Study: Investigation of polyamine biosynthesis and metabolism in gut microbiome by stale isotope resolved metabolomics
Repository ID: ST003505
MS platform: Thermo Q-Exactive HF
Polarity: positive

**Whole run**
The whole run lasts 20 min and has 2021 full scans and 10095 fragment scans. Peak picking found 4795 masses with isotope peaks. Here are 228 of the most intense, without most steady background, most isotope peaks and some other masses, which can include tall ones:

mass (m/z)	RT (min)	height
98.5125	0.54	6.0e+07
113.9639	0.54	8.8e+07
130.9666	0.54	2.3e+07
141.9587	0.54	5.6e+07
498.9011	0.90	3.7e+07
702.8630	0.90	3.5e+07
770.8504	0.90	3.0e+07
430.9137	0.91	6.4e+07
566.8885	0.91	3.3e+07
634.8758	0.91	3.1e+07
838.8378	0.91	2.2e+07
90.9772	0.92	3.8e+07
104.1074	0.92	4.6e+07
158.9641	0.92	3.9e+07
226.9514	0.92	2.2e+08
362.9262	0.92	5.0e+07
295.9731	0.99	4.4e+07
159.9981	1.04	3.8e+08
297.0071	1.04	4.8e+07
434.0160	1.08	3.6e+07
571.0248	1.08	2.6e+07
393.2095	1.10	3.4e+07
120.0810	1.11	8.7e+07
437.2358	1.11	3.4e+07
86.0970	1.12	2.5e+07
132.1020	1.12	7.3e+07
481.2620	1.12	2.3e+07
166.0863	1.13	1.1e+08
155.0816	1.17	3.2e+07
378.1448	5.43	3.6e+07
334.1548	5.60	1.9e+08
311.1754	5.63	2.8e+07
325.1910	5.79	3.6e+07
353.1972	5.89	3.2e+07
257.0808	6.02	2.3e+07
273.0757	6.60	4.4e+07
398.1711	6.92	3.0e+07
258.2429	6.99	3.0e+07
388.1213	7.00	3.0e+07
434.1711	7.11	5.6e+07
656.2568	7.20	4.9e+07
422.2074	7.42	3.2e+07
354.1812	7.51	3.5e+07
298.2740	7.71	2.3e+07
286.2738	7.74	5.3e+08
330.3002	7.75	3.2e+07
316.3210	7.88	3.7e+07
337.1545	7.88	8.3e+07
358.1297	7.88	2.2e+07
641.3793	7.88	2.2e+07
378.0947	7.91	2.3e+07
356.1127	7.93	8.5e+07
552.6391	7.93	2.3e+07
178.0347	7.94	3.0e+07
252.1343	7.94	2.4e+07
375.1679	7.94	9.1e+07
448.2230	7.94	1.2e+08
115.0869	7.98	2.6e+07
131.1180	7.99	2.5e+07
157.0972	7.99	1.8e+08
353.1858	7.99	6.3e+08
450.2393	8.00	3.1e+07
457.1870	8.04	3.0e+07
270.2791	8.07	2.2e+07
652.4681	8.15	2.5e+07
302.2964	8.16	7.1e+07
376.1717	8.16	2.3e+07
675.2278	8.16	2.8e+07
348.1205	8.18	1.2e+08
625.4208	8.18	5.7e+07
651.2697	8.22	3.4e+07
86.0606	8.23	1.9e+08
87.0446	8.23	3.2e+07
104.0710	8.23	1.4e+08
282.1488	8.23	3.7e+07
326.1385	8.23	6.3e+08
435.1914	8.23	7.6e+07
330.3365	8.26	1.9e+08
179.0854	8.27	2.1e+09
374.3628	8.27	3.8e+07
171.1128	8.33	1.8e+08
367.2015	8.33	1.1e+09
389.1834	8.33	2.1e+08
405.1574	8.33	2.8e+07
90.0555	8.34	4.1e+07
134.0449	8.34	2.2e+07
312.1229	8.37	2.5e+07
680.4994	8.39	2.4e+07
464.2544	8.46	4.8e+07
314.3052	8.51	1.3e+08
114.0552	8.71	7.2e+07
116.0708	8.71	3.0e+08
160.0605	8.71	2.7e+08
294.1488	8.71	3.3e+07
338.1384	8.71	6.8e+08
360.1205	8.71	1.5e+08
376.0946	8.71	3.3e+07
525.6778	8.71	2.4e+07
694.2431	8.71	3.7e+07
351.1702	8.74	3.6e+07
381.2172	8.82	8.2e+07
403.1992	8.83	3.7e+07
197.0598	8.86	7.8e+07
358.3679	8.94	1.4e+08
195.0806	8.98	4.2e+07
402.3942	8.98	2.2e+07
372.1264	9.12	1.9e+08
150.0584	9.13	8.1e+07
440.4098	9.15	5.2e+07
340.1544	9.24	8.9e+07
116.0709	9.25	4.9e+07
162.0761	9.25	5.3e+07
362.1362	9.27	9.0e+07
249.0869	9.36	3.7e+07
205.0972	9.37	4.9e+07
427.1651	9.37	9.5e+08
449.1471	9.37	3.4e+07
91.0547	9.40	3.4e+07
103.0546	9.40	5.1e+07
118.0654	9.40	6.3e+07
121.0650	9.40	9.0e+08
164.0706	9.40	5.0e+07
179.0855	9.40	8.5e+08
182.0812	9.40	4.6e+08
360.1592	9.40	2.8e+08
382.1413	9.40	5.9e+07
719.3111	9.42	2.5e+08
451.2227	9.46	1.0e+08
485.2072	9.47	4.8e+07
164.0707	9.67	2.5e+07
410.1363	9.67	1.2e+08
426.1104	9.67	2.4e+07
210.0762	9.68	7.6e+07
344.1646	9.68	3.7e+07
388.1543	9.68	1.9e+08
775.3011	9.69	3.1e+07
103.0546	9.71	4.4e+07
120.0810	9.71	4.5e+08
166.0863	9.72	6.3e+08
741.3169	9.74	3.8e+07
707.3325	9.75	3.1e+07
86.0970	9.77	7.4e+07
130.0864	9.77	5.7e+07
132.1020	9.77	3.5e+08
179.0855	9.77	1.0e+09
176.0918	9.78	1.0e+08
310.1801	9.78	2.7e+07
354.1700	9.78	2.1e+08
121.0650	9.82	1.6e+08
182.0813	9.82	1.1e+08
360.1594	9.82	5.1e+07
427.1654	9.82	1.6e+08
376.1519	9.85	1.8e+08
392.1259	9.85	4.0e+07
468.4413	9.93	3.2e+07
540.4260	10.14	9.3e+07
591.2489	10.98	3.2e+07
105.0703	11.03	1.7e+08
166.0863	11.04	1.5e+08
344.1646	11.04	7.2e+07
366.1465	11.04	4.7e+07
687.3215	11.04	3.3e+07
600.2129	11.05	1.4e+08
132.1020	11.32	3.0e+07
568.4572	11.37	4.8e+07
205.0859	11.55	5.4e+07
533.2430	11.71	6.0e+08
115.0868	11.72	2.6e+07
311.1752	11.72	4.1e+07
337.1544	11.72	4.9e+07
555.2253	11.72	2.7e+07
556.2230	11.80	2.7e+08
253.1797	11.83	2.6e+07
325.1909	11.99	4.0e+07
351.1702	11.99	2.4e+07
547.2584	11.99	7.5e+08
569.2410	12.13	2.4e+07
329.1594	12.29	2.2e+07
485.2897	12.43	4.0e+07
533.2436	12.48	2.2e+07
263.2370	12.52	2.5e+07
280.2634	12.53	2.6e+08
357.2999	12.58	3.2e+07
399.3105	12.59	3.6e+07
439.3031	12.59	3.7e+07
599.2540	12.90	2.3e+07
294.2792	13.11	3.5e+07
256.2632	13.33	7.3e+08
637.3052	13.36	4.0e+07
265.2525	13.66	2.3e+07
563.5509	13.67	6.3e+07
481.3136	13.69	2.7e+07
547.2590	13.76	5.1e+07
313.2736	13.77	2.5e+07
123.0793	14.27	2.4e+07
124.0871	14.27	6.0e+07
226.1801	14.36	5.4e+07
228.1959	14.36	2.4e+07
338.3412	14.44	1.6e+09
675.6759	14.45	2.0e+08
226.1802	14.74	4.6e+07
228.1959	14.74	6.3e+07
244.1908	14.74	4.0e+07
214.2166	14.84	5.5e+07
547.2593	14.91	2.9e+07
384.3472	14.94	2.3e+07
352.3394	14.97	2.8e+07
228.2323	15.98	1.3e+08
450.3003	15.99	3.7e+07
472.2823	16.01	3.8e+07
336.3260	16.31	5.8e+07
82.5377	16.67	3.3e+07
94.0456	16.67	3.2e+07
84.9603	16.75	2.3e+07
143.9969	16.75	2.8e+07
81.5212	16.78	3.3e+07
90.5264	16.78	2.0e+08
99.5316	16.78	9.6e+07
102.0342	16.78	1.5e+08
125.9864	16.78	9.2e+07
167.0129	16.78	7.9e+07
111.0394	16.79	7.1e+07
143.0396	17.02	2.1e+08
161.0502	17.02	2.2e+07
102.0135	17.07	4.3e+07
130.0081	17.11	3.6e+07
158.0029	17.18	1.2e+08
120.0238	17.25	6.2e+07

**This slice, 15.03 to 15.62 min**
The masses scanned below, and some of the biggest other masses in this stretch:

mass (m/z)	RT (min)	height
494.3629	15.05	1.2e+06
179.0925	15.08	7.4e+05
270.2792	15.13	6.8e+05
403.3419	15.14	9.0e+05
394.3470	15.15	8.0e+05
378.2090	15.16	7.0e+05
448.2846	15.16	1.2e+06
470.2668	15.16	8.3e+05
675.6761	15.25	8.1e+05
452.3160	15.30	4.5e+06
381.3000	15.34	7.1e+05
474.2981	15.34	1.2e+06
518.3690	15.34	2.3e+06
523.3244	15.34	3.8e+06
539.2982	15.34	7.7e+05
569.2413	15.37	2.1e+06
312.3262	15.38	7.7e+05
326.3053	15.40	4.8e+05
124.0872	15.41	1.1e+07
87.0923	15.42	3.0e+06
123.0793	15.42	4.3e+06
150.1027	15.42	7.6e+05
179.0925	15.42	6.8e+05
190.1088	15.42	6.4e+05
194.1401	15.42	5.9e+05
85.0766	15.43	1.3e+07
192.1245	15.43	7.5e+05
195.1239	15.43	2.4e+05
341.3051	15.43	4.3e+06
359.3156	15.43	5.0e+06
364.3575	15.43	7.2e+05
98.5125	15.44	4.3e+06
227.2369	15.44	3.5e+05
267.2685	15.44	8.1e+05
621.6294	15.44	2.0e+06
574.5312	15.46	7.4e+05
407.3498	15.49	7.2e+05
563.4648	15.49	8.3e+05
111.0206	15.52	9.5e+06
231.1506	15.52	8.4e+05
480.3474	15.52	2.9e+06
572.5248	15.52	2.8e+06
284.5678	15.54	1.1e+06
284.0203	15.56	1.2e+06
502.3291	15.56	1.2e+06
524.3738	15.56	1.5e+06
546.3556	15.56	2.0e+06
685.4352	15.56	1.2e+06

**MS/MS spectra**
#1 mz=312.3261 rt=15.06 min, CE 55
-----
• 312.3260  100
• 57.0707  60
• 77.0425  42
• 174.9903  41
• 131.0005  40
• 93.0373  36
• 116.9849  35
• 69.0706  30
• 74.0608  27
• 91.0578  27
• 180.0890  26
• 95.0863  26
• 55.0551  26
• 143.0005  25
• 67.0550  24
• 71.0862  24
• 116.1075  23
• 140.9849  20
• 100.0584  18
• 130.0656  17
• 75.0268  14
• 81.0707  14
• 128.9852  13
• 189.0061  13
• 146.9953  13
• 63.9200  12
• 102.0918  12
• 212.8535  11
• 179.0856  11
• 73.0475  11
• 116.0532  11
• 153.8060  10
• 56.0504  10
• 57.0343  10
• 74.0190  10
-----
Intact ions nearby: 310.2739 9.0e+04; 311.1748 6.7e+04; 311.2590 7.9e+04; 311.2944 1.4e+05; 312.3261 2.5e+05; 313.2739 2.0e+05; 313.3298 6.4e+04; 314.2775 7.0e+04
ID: Tentative composition C20H42NO+. Some main peaks are unassigned, so the spectrum may be mixed.

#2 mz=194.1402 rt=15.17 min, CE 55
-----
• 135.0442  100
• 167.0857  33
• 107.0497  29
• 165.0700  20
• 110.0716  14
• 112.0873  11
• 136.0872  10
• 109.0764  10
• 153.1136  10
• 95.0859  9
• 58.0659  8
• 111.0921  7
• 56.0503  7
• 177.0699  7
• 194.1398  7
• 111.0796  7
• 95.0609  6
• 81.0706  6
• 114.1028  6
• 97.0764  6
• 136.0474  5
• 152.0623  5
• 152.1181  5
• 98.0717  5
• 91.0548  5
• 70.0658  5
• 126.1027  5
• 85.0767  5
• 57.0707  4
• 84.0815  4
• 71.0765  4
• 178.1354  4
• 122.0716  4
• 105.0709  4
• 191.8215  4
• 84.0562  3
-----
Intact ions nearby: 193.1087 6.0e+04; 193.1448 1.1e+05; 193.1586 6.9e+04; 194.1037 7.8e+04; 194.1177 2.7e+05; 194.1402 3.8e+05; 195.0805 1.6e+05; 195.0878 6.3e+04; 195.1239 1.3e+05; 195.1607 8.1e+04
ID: Composition C9H16N5+; not identified further. This ion alone may not settle the call. Some main peaks are unassigned, so the spectrum may be mixed. The spectrum may be mixed.

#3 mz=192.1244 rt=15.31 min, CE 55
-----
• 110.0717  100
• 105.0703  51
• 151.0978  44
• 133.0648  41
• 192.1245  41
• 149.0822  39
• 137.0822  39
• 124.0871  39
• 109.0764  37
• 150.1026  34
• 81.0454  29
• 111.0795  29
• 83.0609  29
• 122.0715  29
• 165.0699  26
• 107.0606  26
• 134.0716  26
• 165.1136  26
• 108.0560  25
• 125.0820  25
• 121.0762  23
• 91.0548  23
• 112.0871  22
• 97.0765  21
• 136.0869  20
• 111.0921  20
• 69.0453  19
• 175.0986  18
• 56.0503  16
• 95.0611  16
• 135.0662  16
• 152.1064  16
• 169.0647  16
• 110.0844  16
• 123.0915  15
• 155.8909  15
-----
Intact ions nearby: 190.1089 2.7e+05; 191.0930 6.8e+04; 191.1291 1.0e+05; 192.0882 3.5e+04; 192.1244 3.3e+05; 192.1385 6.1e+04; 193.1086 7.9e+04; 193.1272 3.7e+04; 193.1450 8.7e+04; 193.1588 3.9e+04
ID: Composition C9H14N5+; not identified further.
Annotated peaks:
- 192.1245 C9H14N5+ (precursor)
- 175.0986 C9H11N4+ loss of NH3
- 165.1136 C8H13N4+ loss of HCN
- 152.1064 C7H12N4+•
- 151.0978 C7H11N4+ loss of C2H3N
- 150.1026 C8H12N3+ loss of CH2N2
- 149.0822 C7H9N4+ loss of C2H5N
- 137.0822 C6H9N4+ loss of C3H5N
- 136.0869 C7H10N3+ loss of C2H4N2
- 135.0662 C6H7N4+ loss of C3H7N
- 134.0716 C7H8N3+ loss of C2H6N2
- 133.0648 C7H7N3+•
- 125.0820 C5H9N4+ loss of C4H5N
- 124.0871 C6H10N3+ loss of C3H4N2
- 123.0915 C7H11N2+ loss of C2H3N3
- 122.0715 C6H8N3+ loss of C3H6N2
- 121.0762 C7H9N2+ loss of C2H5N3
- 112.0871 C5H10N3+ loss of C4H4N2
- 111.0921 C6H11N2+ loss of C3H3N3
- 110.0717 C5H8N3+ loss of C4H6N2
- 109.0764 C6H9N2+ loss of C3H5N3
- 108.0560 C5H6N3+ loss of C4H8N2
- 107.0606 C6H7N2+ loss of C3H7N3
- 97.0765 C5H9N2+ loss of C4H5N3
- 95.0611 C5H7N2+ loss of C4H7N3
- 83.0609 C4H7N2+
- 81.0454 C4H5N2+
- 69.0453 C3H5N2+
- 56.0503 C3H6N+

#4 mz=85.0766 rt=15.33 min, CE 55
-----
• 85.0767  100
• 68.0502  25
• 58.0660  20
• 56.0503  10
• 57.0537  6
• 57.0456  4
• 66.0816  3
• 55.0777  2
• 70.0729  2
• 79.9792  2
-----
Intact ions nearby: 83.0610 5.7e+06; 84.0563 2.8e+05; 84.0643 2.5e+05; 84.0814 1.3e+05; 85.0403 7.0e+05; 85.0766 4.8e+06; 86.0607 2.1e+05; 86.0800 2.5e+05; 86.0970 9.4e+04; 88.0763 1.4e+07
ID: Ion C4H9N2+, likely [M+H]+ of C4H8N2; structure open.
Annotated peaks:
- 85.0767 C4H9N2+ (precursor)
- 68.0502 C4H6N+ loss of NH3
- 58.0660 C3H8N+ loss of HCN
- 57.0456 C2H5N2+ loss of C2H4
- 56.0503 C3H6N+ loss of CH3N

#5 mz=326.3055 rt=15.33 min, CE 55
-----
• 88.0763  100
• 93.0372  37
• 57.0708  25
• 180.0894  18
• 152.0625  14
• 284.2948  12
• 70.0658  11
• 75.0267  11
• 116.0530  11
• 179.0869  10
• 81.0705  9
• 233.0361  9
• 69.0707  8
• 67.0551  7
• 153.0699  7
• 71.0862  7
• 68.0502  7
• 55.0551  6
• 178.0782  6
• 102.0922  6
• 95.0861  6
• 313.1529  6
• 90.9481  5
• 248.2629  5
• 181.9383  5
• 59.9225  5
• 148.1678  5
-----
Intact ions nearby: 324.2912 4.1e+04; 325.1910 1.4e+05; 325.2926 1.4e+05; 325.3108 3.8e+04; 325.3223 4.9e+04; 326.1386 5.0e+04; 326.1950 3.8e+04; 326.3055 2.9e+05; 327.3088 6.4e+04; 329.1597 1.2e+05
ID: Ion C20H40NO2+, likely [M+H]+ of C20H39NO2; structure open.
Annotated peaks:
- 102.0922 C5H12NO+
- 95.0861 C7H11+
- 88.0763 C4H10NO+
- 81.0705 C6H9+
- 71.0862 C5H11+
- 70.0658 C4H8N+
- 69.0707 C5H9+
- 68.0502 C4H6N+
- 67.0551 C5H7+
- 57.0708 C4H9+
- 55.0551 C4H7+

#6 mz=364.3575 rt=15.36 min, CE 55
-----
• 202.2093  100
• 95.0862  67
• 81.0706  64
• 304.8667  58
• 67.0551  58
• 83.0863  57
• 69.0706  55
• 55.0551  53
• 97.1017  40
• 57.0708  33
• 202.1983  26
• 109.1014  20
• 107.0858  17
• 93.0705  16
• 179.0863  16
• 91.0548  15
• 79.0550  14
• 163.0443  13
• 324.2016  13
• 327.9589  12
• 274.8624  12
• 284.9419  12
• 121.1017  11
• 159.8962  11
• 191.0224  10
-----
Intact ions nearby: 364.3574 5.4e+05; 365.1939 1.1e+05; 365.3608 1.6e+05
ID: Tentative composition C24H46NO+.
Annotated peaks:
- 121.1017 C9H13+
- 109.1014 C8H13+
- 107.0858 C8H11+
- 97.1017 C7H13+
- 95.0862 C7H11+
- 93.0705 C7H9+
- 91.0548 C7H7+
- 83.0863 C6H11+
- 81.0706 C6H9+
- 79.0550 C6H7+
- 69.0706 C5H9+
- 67.0551 C5H7+
- 57.0708 C4H9+
- 55.0551 C4H7+

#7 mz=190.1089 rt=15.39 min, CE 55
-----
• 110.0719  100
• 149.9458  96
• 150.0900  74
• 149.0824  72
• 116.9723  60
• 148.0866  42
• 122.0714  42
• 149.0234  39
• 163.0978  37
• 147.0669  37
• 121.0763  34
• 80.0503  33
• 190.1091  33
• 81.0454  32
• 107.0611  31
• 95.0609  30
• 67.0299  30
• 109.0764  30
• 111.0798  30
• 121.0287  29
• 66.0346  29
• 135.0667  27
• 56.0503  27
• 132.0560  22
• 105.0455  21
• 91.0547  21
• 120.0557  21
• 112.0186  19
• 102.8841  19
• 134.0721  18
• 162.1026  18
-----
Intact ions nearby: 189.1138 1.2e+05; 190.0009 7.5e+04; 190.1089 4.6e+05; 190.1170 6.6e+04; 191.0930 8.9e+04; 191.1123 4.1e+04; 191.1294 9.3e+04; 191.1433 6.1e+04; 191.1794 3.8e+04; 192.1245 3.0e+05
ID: Composition C9H12N5+; not identified further.
Annotated peaks:
- 190.1091 C9H12N5+ (precursor)
- 163.0978 C8H11N4+ loss of HCN
- 150.0900 C7H10N4+•
- 149.0824 C7H9N4+ loss of C2H3N
- 147.0669 C7H7N4+ loss of C2H5N
- 135.0667 C6H7N4+ loss of C3H5N
- 134.0721 C7H8N3+ loss of C2H4N2
- 132.0560 C7H6N3+ loss of C2H6N2
- 122.0714 C6H8N3+ loss of C3H4N2
- 121.0763 C7H9N2+ loss of C2H3N3
- 120.0557 C6H6N3+ loss of C3H6N2
- 110.0719 C5H8N3+ loss of C4H4N2
- 109.0764 C6H9N2+ loss of C3H3N3
- 107.0611 C6H7N2+ loss of C3H5N3
- 105.0455 C6H5N2+ loss of C3H7N3
- 95.0609 C5H7N2+ loss of C4H5N3
- 81.0454 C4H5N2+
- 80.0503 C5H6N+
- 67.0299 C3H3N2+
- 66.0346 C4H4N+
- 56.0503 C3H6N+

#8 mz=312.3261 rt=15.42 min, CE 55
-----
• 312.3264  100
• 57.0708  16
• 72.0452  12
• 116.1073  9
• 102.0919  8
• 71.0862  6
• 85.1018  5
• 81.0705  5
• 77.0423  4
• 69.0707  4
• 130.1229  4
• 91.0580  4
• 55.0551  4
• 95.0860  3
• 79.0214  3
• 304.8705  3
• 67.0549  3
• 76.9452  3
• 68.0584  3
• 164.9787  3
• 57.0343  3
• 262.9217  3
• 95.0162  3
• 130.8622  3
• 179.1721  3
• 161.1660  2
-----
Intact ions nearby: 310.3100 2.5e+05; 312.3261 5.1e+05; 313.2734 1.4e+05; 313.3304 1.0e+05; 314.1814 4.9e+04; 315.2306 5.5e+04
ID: [M+H]+ of C20H41NO; a weak lead is N,N-dimethyloctadecanamide, CCCCCCCCCCCCCCCCCC(=O)N(C)C or something close to it. Likely class: Fatty Acyls.
Annotated peaks:
- 312.3264 C20H42NO+ (precursor)
- 130.1229 C7H16NO+
- 116.1073 C6H14NO+
- 102.0919 C5H12NO+
- 95.0860 C7H11+
- 85.1018 C6H13+
- 81.0705 C6H9+
- 72.0452 C3H6NO+
- 71.0862 C5H11+
- 69.0707 C5H9+
- 67.0549 C5H7+
- 57.0708 C4H9+
- 57.0343 C3H5O+
- 55.0551 C4H7+

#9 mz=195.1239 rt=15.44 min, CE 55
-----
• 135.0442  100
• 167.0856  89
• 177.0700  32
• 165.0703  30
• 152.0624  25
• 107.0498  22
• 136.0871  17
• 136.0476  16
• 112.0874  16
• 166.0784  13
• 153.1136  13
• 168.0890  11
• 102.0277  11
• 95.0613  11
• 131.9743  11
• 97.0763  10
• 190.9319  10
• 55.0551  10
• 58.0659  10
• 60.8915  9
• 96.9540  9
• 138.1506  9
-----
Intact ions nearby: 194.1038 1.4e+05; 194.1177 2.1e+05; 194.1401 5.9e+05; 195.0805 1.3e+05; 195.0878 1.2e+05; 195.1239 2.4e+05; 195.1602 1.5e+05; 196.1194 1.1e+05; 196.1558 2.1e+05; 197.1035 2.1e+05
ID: Fragments with one fitting formula: 112.0874 C5H10N3+, 97.0763 C5H9N2+, 95.0613 C5H7N2+. The spectrum may be mixed.

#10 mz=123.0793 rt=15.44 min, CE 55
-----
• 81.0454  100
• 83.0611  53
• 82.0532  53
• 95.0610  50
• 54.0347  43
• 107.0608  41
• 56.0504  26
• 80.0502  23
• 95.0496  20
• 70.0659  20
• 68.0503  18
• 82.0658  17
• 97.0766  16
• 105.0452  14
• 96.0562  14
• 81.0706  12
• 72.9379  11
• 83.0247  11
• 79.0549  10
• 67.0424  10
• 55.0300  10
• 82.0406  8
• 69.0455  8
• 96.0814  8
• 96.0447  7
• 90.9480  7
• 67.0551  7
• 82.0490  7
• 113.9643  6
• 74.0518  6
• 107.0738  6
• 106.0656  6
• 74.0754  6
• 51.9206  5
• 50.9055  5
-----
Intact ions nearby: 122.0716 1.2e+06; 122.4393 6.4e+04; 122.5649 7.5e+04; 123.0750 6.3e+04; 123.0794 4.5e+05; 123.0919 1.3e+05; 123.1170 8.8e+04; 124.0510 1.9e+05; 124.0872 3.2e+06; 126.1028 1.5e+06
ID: Fragments with one fitting formula: 107.0608 C6H7N2+, 96.0562 C4H6N3+, 95.0610 C5H7N2+, 95.0496 C6H7O+, 83.0611 C4H7N2+, 82.0658 C5H8N+, 82.0406 C3H4N3+, 81.0706 C6H9+, 81.0454 C4H5N2+, 80.0502 C5H6N+, 79.0549 C6H7+, 70.0659 C4H8N+, 68.0503 C4H6N+.

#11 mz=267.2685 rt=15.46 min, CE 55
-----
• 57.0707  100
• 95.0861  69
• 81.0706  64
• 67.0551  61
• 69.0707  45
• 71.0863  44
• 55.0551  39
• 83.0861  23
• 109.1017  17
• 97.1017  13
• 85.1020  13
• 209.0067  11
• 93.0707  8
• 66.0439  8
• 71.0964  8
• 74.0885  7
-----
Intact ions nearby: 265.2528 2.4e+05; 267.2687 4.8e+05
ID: Composition C18H35O+; not identified further.
Annotated peaks:
- 109.1017 C8H13+
- 97.1017 C7H13+
- 95.0861 C7H11+
- 93.0707 C7H9+
- 85.1020 C6H13+
- 83.0861 C6H11+
- 81.0706 C6H9+
- 71.0863 C5H11+
- 69.0707 C5H9+
- 67.0551 C5H7+
- 57.0707 C4H9+
- 55.0551 C4H7+

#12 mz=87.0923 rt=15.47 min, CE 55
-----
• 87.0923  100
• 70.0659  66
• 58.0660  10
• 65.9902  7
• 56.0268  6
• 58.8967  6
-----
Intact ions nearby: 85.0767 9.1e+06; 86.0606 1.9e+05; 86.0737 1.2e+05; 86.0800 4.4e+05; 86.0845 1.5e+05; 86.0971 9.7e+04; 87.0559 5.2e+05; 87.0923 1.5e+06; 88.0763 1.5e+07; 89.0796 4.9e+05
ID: Mass differences fit NH3 to 70.0659. Fragments with one fitting formula: 70.0659 C4H8N+.

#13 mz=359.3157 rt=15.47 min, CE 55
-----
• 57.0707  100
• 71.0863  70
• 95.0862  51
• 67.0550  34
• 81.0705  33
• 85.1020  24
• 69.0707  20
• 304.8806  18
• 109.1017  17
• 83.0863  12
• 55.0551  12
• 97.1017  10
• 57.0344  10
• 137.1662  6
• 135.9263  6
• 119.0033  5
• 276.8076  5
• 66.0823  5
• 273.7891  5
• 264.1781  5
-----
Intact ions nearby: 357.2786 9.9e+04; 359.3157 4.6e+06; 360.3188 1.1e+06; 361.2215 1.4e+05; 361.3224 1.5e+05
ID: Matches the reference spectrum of MG 18:0: C21H42O4, ion [M+H]+. Branching and the place of the chain on the backbone are not determined.
Annotated peaks:
- 109.1017 C8H13+
- 97.1017 C7H13+
- 95.0862 C7H11+
- 85.1020 C6H13+
- 83.0863 C6H11+
- 81.0705 C6H9+
- 71.0863 C5H11+
- 69.0707 C5H9+
- 67.0550 C5H7+
- 57.0707 C4H9+
- 57.0344 C3H5O+
- 55.0551 C4H7+

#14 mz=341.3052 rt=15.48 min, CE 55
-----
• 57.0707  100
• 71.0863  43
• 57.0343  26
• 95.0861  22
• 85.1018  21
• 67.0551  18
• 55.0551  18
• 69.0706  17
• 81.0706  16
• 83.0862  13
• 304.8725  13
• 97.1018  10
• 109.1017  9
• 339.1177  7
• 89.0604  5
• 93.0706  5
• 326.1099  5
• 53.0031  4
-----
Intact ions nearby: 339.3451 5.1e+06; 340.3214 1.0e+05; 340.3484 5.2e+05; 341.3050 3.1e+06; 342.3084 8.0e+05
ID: Likely the lipid MG 18:0 (C21H42O4, [M+H-H2O]+).
Annotated peaks:
- 109.1017 C8H13+
- 97.1018 C7H13+
- 95.0861 C7H11+
- 93.0706 C7H9+
- 85.1018 C6H13+
- 83.0862 C6H11+
- 81.0706 C6H9+
- 71.0863 C5H11+
- 69.0706 C5H9+
- 67.0551 C5H7+
- 57.0707 C4H9+
- 57.0343 C3H5O+
- 55.0551 C4H7+
- 53.0031 C3HO+

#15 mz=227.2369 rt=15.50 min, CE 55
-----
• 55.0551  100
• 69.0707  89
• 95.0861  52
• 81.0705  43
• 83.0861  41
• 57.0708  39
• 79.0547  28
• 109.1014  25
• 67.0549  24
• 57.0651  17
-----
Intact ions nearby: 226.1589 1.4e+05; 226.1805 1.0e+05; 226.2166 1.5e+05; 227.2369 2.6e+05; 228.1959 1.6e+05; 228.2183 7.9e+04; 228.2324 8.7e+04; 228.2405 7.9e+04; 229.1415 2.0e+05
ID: Ion C15H31O+, likely [M+H]+ of C15H30O; structure open.
Annotated peaks:
- 109.1014 C8H13+
- 95.0861 C7H11+
- 83.0861 C6H11+
- 81.0705 C6H9+
- 69.0707 C5H9+
- 67.0549 C5H7+
- 57.0708 C4H9+
- 55.0551 C4H7+

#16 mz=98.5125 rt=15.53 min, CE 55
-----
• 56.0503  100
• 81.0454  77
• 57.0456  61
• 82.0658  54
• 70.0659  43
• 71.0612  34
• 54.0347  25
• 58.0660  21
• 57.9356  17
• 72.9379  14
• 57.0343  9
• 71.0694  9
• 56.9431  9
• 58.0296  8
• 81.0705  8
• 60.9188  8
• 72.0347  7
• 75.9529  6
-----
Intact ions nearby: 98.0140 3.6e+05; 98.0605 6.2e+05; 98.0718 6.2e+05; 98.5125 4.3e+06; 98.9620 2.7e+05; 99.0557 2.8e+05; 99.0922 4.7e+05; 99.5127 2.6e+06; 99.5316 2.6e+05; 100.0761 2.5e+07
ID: Unknown.

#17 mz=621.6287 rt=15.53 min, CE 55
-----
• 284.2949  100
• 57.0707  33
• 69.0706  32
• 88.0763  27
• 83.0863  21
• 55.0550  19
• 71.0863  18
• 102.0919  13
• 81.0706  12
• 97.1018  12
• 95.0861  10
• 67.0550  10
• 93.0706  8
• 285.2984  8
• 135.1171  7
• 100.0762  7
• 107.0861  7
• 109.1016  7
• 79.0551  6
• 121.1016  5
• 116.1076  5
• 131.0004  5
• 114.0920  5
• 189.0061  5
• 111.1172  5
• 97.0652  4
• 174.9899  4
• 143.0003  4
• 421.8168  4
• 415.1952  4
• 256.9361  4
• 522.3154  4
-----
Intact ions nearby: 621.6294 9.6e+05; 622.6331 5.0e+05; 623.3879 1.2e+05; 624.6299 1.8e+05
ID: Ion C40H81N2O2+, likely [M+H]+ of C40H80N2O2; structure open. This scan alone may not settle the call.
Annotated peaks:
- 135.1171 C10H15+
- 121.1016 C9H13+
- 116.1076 C6H14NO+
- 114.0920 C6H12NO+
- 111.1172 C8H15+
- 109.1016 C8H13+
- 107.0861 C8H11+
- 102.0919 C5H12NO+
- 100.0762 C5H10NO+
- 97.1018 C7H13+
- 97.0652 C6H9O+
- 95.0861 C7H11+
- 93.0706 C7H9+
- 88.0763 C4H10NO+
- 83.0863 C6H11+
- 81.0706 C6H9+
- 79.0551 C6H7+
- 71.0863 C5H11+
- 69.0706 C5H9+
- 67.0550 C5H7+
- 57.0707 C4H9+
- 55.0550 C4H7+
Chance of each structure for C40H80N2O2 [M+H]+:
- N-[4-(octadecanoylamino)butyl]octadecanamide, CCCCCCCCCCCCCCCCCC(=O)NCCCCNC(=O)CCCCCCCCCCCCCCCCC, p=0.31
- something else, p=0.69

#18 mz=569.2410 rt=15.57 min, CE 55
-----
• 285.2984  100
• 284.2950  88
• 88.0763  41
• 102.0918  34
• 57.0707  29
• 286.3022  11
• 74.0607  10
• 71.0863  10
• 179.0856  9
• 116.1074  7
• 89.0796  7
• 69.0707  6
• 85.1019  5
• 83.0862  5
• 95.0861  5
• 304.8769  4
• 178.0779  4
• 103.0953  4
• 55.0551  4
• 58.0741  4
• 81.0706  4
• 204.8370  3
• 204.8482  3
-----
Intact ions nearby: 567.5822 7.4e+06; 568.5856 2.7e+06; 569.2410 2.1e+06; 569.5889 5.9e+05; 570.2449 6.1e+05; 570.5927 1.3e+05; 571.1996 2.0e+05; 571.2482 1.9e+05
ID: Tentative composition C35H34N2NaO4+. This ion alone may not settle the call. Some main peaks are unassigned, so the spectrum may be mixed. The spectrum may be mixed.

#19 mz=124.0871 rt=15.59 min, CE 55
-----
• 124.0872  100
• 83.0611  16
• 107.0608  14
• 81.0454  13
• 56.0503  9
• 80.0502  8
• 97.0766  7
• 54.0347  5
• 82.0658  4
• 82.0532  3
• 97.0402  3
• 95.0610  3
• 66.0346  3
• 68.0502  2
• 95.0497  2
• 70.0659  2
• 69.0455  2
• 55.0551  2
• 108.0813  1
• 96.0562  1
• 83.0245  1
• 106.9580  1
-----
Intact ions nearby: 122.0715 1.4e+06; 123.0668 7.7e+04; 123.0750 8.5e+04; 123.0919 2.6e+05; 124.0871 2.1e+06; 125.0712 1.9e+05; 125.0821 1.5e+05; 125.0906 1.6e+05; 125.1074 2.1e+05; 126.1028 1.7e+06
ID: Composition C6H10N3+; not identified further.
Annotated peaks:
- 124.0872 C6H10N3+ (precursor)
- 107.0608 C6H7N2+ loss of NH3
- 97.0766 C5H9N2+ loss of HCN
- 96.0562 C4H6N3+ loss of C2H4
- 95.0610 C5H7N2+ loss of CH3N
- 83.0611 C4H7N2+ loss of C2H3N
- 82.0658 C5H8N+ loss of CH2N2
- 81.0454 C4H5N2+ loss of C2H5N
- 80.0502 C5H6N+ loss of CH4N2
- 70.0659 C4H8N+ loss of C2H2N2
- 69.0455 C3H5N2+ loss of C3H5N
- 68.0502 C4H6N+ loss of C2H4N2
- 66.0346 C4H4N+ loss of C2H6N2
- 56.0503 C3H6N+ loss of C3H4N2
- 55.0551 C4H7+ loss of C2H3N3
- 54.0347 C3H4N+ loss of C3H6N2

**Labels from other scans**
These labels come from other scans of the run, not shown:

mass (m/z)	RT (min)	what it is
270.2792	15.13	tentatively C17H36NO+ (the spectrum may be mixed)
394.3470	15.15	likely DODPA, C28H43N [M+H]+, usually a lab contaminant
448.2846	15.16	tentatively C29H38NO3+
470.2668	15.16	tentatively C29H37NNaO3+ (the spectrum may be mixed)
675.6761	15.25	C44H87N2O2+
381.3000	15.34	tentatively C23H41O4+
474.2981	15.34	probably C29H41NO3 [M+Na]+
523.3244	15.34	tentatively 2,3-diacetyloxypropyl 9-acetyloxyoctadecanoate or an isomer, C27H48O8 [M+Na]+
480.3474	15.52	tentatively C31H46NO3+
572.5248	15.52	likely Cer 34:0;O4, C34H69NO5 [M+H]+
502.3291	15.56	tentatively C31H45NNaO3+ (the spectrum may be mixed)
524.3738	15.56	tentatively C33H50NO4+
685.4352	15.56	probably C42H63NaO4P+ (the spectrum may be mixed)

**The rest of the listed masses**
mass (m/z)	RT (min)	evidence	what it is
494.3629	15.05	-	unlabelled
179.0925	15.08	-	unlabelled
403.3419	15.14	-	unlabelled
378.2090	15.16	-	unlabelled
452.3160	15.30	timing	probably [M+H]+ of the molecule that gives 474.2981 (C29H41NO3)
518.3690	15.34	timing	probably [M+NH4]+ of the molecule that gives 523.3244 (C27H48O8)
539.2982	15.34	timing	probably [M+K]+ of the molecule that gives 523.3244 (C27H48O8)
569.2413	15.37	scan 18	tentatively C35H34N2NaO4+ (the spectrum may be mixed)
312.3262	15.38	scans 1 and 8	tentatively N,N-dimethyloctadecanamide or an isomer, C20H41NO [M+H]+, usually a lab contaminant
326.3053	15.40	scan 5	probably C20H39NO2 [M+H]+
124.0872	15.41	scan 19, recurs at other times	C6H10N3+ (perhaps background, or a peak's tail)
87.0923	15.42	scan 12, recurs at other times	unlabelled (perhaps background, or a peak's tail)
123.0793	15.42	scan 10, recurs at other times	unlabelled (perhaps background, or a peak's tail)
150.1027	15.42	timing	probably an in-source fragment of the molecule that gives 192.1245 (C9H14N5+)
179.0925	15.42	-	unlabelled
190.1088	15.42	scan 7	C9H12N5+
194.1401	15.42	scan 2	probably C9H16N5+ (the spectrum may be mixed)
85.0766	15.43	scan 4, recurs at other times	probably C4H8N2 [M+H]+ (perhaps background, or a peak's tail)
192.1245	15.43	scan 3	C9H14N5+
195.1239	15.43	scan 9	unlabelled
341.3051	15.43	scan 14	likely MG 18:0, C21H42O4 [M+H-H2O]+
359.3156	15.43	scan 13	putatively MG 18:0, C21H42O4 [M+H]+
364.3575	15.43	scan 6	tentatively C24H46NO+
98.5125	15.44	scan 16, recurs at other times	unlabelled (perhaps background, or a peak's tail)
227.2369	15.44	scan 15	probably C15H30O [M+H]+
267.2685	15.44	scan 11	C18H35O+
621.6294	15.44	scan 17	probably C40H80N2O2 [M+H]+
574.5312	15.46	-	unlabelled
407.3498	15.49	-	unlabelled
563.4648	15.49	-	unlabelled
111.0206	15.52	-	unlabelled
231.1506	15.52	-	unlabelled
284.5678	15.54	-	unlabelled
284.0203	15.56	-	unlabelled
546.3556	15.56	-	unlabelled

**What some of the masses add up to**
- At 15.34 min, 3 masses probably come from one molecule, tentatively 2,3-diacetyloxypropyl 9-acetyloxyoctadecanoate or an isomer (C27H48O8): 523.3244 [M+Na]+, 518.3690 [M+NH4]+ and 539.2982 [M+K]+.
- At 15.34 min, 2 masses probably come from one molecule, C29H41NO3: 474.2981 [M+Na]+ and 452.3160 [M+H]+.